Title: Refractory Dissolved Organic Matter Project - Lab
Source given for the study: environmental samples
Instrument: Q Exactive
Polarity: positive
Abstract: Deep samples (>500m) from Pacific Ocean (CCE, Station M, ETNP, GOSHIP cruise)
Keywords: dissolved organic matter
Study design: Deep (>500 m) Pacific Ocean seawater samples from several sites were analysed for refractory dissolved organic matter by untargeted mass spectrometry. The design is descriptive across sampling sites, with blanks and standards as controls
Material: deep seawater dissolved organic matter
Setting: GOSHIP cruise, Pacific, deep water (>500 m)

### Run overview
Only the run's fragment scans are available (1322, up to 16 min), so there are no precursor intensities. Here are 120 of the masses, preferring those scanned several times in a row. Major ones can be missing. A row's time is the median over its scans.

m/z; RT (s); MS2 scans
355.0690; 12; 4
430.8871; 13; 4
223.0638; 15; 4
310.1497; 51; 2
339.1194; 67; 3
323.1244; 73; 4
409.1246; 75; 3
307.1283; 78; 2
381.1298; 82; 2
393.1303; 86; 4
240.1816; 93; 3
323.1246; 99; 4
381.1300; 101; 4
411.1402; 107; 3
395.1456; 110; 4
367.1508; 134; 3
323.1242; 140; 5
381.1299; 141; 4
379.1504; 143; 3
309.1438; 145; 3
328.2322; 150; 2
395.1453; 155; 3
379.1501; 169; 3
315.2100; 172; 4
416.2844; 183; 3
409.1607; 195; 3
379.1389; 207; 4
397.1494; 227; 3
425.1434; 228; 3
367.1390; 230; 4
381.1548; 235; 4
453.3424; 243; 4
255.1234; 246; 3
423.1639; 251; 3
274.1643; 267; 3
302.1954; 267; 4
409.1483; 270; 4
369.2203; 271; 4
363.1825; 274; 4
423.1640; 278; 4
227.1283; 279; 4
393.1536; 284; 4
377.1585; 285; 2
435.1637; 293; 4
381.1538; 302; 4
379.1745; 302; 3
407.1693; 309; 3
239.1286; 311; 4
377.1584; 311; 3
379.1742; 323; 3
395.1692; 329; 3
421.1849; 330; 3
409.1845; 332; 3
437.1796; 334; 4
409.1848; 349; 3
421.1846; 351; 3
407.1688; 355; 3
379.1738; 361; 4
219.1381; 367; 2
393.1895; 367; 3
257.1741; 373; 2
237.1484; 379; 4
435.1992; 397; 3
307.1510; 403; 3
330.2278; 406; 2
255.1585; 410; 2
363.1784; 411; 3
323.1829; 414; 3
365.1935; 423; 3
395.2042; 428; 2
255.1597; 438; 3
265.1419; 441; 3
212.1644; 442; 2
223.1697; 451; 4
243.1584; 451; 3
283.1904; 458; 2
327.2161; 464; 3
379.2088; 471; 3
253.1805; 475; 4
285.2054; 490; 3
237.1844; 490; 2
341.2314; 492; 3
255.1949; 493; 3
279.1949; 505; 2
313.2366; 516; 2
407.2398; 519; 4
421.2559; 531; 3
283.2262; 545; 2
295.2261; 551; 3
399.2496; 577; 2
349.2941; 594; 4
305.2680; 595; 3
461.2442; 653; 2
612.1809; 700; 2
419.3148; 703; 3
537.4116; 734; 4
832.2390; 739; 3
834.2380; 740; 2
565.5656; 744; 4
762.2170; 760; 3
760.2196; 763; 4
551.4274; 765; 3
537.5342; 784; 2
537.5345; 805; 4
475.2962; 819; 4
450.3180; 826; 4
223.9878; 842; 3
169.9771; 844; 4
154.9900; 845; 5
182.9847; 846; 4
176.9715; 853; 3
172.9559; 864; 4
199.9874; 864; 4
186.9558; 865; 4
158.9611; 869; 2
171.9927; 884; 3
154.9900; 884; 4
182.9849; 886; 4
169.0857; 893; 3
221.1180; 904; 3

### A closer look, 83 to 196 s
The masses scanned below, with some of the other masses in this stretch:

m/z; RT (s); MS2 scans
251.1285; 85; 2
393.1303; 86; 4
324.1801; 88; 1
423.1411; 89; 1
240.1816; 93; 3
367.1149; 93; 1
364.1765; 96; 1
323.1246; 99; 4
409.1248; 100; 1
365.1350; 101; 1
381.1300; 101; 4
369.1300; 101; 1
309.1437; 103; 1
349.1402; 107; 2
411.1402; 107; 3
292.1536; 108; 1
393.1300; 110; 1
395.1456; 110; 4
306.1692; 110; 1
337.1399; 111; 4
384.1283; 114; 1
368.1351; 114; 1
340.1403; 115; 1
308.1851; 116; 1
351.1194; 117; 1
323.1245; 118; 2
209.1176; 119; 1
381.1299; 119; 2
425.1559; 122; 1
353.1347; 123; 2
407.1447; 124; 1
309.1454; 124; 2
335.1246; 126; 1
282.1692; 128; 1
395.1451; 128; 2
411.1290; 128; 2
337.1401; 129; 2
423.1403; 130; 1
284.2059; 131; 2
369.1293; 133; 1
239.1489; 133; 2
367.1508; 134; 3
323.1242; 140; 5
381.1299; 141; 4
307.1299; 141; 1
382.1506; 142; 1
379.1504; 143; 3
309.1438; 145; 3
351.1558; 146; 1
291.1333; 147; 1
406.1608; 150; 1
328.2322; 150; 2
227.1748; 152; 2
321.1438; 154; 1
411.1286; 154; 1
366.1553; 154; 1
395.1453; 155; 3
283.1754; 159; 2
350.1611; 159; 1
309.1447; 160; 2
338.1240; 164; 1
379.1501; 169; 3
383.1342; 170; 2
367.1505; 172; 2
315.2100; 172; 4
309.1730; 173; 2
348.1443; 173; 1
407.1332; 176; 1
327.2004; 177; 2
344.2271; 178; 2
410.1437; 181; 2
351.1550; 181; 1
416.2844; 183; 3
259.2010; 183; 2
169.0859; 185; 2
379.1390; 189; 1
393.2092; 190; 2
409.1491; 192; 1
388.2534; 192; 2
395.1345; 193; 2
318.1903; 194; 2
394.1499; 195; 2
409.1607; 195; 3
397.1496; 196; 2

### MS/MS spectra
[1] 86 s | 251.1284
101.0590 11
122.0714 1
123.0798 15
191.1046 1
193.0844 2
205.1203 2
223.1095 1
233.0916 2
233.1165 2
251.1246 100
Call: Losses from the precursor: H2O to 233.1165. Low-mass fragments fit 123.0798 C8H11O+, 101.0590 C5H9O2+.

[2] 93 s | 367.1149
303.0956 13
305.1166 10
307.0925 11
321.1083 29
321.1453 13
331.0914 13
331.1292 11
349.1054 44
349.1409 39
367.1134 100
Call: Losses from the precursor: CH2O2 to 321.1083, C2H4O2 to 307.0925.

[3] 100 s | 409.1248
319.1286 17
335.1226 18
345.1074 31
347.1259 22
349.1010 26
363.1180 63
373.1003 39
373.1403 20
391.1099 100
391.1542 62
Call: Losses from the precursor: CH2O2 to 363.1180, CH2O2 + H2O to 345.1074.

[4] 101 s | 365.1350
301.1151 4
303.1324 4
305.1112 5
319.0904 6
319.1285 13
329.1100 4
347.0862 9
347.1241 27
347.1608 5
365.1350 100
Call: Losses from the precursor: H2O to 347.1241, CH2O2 to 319.1285.

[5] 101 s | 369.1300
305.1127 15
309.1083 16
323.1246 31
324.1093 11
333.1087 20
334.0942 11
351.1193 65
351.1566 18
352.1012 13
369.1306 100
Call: Losses from the precursor: H2O to 351.1193, 2 H2O to 333.1087, CH2O2 to 323.1246, C2H4O2 to 309.1083.

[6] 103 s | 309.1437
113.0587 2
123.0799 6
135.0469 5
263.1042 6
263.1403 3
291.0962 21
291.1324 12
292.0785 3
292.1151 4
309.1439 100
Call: Ion formula C15H21N2O5+; adduct and structure open. This scan alone may not settle the call.

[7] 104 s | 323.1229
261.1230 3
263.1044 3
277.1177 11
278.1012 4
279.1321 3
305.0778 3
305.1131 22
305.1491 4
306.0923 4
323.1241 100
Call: Ion formula C15H19N2O6+; adduct and structure open.

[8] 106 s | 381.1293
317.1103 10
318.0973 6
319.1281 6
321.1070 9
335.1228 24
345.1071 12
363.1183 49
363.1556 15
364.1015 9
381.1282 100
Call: Reads as metal adduct ion. Estimated probability 0.64.

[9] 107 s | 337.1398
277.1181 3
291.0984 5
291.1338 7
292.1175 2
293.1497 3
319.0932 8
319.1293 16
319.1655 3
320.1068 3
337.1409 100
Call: Losses from the precursor: H2O to 319.1293, CH2O2 to 291.1338, C2H6O to 291.0984, C2H4O2 to 277.1181.

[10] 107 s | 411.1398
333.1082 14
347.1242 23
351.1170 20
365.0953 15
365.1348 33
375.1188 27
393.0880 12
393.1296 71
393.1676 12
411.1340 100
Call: Losses from the precursor: H2O to 393.1296, 2 H2O to 375.1188, CH2O2 to 365.1348, CH2O2 + H2O to 347.1242. Tentative formulas, best first: C19H27N2O4S2+ 0.61. The first would be C19H26N2O4S2 as [M+H]+. If C19H27N2O4S2+: peaks explained: 393.1296 C19H25N2O3S2+, 375.1188 C19H23N2O2S2+, 365.1348 C18H25N2O2S2+, 351.1170 C17H23N2O2S2+, 347.1242 C18H23N2OS2+, 333.1082 C17H21N2OS2+.

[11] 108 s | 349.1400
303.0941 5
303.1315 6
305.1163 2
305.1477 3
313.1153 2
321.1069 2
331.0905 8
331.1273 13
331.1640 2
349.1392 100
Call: No confident match or formula.

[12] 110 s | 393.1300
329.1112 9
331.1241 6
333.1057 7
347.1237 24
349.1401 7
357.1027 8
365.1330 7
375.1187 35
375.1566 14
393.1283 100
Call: Losses from the precursor: H2O to 375.1187, CO2 to 349.1401, CH2O2 to 347.1237.

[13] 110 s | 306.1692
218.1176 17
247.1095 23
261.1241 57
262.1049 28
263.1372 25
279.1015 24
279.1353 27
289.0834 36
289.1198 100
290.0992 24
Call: Best ion formula, uncertain: C17H24NO4+. This scan alone may not settle the call. Much of the strong signal is not assigned to this ion.

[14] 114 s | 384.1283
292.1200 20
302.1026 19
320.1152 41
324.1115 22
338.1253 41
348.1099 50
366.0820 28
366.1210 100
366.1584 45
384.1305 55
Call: No confident match or formula.

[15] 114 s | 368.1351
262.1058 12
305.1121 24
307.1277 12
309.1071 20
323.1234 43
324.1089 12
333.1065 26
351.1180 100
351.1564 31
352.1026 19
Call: Reads as metal adduct ion. Estimated probability 0.70.

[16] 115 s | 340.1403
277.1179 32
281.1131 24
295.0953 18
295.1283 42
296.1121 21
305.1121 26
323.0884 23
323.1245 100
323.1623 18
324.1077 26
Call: No annotation.

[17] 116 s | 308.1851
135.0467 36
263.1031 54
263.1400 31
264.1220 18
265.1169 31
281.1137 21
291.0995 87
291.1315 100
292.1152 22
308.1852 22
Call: Reads as metal adduct ion. Estimated probability 0.80.

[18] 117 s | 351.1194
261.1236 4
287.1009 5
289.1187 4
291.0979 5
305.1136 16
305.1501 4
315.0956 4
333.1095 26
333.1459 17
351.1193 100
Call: Losses from the precursor: CH2O2 to 305.1136, C2H4O2 to 291.0979.

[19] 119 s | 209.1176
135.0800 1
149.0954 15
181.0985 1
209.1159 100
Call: Losses from the precursor: C2H4O2 to 149.0954. Low-mass fragments fit 149.0954 C10H13O+.

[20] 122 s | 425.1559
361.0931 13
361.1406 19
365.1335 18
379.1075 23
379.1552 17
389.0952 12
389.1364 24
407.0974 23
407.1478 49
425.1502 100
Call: Losses from the precursor: C2H4O2 to 365.1335.

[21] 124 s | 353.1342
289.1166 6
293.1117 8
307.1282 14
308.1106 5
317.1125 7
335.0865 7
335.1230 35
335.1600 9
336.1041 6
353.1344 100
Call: Losses from the precursor: H2O to 335.1230, 2 H2O to 317.1125, CH2O2 to 307.1282, C2H4O2 to 293.1117. Tentative formulas, best first: C16H21N2O7+ 0.78. The first would be C16H20N2O7 as [M+H]+. If C16H21N2O7+: fragments: 335.1230 C16H19N2O6+, 317.1125 C16H17N2O5+, 308.1106 C15H18NO6+, 307.1282 C15H19N2O5+, 293.1117 C14H17N2O5+, 289.1166 C15H17N2O4+.

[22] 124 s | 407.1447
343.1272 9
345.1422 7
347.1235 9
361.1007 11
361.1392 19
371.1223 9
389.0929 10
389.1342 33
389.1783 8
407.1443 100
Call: Losses from the precursor: H2O to 389.1342, 2 H2O to 371.1223, CH2O2 to 361.1392, CH2O2 + H2O to 343.1272.

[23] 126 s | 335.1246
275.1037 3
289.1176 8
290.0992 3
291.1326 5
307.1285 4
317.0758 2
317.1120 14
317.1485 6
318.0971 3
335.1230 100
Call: Losses from the precursor: NH3 to 318.0971, CO to 307.1285, CH2O2 to 289.1176, C2H4O2 to 275.1037.

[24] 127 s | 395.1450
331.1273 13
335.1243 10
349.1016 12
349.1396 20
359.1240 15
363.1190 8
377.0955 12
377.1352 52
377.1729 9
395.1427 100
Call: Losses from the precursor: 2 H2O to 359.1240, CH2O2 to 349.1396, C2H6O to 349.1016, CH2O2 + H2O to 331.1273.

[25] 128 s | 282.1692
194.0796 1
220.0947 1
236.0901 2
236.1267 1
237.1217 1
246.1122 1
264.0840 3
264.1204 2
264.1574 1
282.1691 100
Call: Best ion formula, uncertain: C15H24NO4+.

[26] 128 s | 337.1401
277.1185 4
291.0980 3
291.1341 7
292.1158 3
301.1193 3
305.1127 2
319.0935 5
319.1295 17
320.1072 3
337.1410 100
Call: Best ion formula, uncertain: C19H22NaO4+. May be an in-source fragment. Estimated probability 0.56.
Fragment ions: 277.1185: C17H18NaO2+ | 291.0980: C17H16NaO3+ | 291.1341: C18H20NaO2+ | 305.1127: C18H18NaO3+ | 319.1295: C19H20NaO3+ | 337.1410: precursor

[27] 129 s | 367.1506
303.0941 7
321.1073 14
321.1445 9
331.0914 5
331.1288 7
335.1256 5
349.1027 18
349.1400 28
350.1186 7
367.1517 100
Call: Losses from the precursor: H2O to 349.1400, 2 H2O to 331.1288, CH2O2 to 321.1445, C2H6O to 321.1073.

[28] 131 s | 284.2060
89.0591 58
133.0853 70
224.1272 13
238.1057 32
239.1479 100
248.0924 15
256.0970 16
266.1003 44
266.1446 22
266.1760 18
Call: Ion C12H30NO6+, likely [M+NH4]+ of C12H26O6; structure open. Estimated probability 0.89. Class: Organooxygen compounds.
Fragment ions: 89.0591: C4H9O2+ | 133.0853: C6H13O3+ | 239.1479: C10H23O6+
Possible structures for C12H26O6 [M+NH4]+ (probability): 3,6,9,12,15-Pentaoxaheptadecan-1-ol, CCOCCOCCOCCOCCOCCO: 0.41 | not listed: 0.59

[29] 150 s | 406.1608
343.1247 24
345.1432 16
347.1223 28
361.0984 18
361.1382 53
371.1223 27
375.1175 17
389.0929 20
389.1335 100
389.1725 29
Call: Losses from the precursor: NH3 to 389.1335, CH5N to 375.1175, H2O + NH3 to 371.1223, CH3NO to 361.1382. Tentative formulas, best first: C19H24N3O7+ 0.53. If C19H24N3O7+: assigned product ions: 389.1335 C19H21N2O7+, 375.1175 C18H19N2O7+, 371.1223 C19H19N2O6+, 361.1382 C18H21N2O6+, 347.1223 C17H19N2O6+, 345.1432 C18H21N2O5+.

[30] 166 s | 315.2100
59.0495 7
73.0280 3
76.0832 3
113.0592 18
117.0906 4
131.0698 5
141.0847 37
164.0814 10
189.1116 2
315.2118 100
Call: Low-mass fragments fit 117.0906 C6H13O2+, 113.0592 C6H9O2+, 73.0280 C3H5O2+.

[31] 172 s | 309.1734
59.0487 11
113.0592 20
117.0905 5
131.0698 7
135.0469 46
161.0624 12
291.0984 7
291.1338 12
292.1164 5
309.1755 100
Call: Low-mass fragments fit 131.0698 C6H11O3+, 117.0905 C6H13O2+, 59.0487 C3H7O+.

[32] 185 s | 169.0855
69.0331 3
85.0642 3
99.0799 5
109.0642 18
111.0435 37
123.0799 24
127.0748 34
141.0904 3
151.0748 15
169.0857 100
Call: Ion C9H13O3+, likely [M+H]+ of C9H12O3; structure open. Estimated probability 0.93.
Fragment ions: 69.0331: C4H5O+ | 85.0642: C5H9O+ | 99.0799: C6H11O+ | 109.0642: C7H9O+ | 111.0435: C6H7O2+ | 123.0799: C8H11O+ | 127.0748: C7H11O2+ | 141.0904: C8H13O2+ | 151.0748: C9H11O2+ | 169.0857: precursor
Possible structures for C9H12O3 [M+H]+ (probability): 3-methyl-2-(3-oxobutyl)-2H-furan-5-one, CC(=O)CCC1OC(=O)C=C1C: 0.40 | 3,5-dimethyl-5-(2-oxopropyl)furan-2-one, CC(=O)CC1(C)C=C(C)C(=O)O1: 0.10 | CC(=O)CCC1=C(C)COC1=O (in silico): 0.05 | not listed: 0.45

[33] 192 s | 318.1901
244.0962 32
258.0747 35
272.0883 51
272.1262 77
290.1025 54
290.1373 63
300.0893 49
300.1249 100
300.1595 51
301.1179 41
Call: No confident match or formula.

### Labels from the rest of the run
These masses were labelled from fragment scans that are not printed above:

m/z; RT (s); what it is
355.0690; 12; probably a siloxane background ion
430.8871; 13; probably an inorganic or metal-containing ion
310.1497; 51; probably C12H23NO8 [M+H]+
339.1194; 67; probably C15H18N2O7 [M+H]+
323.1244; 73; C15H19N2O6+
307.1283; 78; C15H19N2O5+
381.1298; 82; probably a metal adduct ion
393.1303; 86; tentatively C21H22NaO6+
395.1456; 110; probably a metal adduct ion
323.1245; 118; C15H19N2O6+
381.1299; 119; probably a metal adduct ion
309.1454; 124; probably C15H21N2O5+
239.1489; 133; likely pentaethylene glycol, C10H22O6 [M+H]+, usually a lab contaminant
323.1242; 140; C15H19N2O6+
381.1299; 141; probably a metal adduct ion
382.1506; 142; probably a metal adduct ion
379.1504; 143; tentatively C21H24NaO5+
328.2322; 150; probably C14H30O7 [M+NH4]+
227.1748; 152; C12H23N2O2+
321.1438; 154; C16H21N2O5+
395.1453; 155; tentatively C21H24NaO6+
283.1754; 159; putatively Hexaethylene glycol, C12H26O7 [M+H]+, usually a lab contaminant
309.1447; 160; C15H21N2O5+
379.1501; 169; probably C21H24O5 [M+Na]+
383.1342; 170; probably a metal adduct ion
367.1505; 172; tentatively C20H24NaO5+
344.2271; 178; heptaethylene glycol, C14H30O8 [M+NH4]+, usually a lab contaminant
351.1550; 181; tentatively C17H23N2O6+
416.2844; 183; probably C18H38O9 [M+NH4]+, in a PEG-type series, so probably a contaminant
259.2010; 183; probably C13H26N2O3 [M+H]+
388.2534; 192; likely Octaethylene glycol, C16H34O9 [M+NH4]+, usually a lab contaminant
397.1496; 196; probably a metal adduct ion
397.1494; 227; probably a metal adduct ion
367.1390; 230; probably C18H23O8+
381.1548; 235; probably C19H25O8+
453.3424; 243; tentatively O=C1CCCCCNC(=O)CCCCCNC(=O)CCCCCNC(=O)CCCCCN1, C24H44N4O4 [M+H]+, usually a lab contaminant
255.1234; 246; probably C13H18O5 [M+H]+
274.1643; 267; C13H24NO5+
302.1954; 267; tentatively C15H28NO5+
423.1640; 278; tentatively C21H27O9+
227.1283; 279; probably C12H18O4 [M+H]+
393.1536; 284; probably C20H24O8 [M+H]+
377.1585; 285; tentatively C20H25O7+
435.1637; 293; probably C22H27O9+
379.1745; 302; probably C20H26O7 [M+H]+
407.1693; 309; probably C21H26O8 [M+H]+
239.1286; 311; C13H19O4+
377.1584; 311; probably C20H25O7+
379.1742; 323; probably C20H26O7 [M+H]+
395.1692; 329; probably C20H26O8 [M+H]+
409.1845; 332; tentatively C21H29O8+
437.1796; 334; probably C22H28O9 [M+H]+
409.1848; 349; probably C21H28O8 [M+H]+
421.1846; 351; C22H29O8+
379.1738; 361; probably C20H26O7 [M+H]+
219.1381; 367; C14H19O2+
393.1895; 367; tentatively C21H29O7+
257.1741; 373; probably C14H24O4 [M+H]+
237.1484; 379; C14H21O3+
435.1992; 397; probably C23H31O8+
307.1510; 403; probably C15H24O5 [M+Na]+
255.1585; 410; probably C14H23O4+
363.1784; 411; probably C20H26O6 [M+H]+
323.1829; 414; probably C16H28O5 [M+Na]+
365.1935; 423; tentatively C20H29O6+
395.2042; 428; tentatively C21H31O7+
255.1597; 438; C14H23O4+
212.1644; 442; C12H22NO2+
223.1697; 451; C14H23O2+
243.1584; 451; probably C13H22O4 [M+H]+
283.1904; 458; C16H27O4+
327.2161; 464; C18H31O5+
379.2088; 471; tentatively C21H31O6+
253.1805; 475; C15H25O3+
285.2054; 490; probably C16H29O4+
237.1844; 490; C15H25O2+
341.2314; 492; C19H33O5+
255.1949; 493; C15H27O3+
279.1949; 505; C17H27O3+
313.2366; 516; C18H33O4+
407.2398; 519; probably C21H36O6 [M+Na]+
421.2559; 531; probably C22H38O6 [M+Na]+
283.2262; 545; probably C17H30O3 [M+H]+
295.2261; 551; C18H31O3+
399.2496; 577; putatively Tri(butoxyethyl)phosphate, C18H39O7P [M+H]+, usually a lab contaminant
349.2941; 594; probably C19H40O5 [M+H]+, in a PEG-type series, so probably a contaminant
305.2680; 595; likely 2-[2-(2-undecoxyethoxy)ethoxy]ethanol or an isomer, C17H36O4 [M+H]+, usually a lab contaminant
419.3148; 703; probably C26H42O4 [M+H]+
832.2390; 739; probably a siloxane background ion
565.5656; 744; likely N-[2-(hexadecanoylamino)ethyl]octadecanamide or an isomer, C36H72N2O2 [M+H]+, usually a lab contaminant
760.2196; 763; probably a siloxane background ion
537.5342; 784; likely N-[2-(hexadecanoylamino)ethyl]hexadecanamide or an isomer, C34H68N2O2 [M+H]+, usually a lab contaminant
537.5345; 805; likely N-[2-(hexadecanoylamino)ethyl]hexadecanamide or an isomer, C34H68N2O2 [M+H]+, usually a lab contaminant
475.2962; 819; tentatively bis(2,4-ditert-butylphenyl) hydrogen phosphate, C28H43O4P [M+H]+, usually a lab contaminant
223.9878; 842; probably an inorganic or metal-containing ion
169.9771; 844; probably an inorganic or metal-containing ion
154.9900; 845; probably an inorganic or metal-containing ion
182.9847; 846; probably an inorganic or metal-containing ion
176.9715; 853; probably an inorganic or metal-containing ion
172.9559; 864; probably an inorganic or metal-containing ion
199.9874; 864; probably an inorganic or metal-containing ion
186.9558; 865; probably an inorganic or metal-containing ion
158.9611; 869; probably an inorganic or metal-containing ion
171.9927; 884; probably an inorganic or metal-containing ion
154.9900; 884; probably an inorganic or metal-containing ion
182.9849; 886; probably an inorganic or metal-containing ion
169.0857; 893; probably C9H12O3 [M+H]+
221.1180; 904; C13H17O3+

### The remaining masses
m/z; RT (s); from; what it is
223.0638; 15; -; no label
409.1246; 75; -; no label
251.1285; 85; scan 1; no label
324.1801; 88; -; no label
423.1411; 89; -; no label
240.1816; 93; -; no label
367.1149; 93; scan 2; no label
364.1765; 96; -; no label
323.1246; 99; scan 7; probably C15H19N2O6+
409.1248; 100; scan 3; no label
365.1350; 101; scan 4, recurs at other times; no label (perhaps background, or a peak's tail)
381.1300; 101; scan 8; probably a metal adduct ion
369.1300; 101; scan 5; no label
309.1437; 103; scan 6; probably C15H21N2O5+
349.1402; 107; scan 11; no label
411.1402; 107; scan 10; no label
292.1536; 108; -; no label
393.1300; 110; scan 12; no label
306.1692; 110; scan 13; tentatively C17H24NO4+ (the spectrum may be mixed)
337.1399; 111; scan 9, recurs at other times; no label (perhaps background, or a peak's tail)
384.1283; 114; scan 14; no label
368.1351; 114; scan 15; probably a metal adduct ion
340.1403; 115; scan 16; no label
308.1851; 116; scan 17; probably a metal adduct ion
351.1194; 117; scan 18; no label
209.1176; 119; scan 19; no label
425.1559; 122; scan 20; no label
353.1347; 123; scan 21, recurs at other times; no label (perhaps background, or a peak's tail)
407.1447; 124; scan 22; no label
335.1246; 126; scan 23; no label
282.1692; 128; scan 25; tentatively C15H24NO4+
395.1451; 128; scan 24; no label
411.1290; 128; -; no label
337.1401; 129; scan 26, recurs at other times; tentatively C19H22NaO4+ (perhaps background, or a peak's tail)
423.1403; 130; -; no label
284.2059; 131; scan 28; probably C12H26O6 [M+NH4]+
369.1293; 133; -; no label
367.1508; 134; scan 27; no label
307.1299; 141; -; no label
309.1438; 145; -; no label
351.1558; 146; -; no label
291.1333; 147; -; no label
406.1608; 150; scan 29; no label
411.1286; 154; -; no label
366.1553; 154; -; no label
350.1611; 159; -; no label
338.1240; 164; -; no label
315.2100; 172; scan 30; no label
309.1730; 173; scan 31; no label
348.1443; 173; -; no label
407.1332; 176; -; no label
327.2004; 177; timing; probably [M+H]+ of the molecule that gives 344.2271 (heptaethylene glycol), usually a lab contaminant
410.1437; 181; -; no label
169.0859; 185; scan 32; probably C9H12O3 [M+H]+
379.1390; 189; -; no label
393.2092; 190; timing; probably [M+Na]+ of the molecule that gives 388.2534 (likely Octaethylene glycol), usually a lab contaminant
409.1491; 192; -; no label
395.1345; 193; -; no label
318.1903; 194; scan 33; no label
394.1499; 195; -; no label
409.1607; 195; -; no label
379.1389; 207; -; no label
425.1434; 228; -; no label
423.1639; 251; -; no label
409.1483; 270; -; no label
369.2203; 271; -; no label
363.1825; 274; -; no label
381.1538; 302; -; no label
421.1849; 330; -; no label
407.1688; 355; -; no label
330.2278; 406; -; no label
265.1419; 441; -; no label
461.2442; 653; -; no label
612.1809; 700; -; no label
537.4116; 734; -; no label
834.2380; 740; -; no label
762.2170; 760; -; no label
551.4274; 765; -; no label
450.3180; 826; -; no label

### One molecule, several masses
- At 178 s, 2 masses probably come from one molecule, heptaethylene glycol (C14H30O8), usually a lab contaminant: 344.2271 [M+NH4]+ and 327.2004 [M+H]+.
- At 192 s, 2 masses probably come from one molecule, likely Octaethylene glycol (C16H34O9), usually a lab contaminant: 388.2534 [M+NH4]+ and 393.2092 [M+Na]+.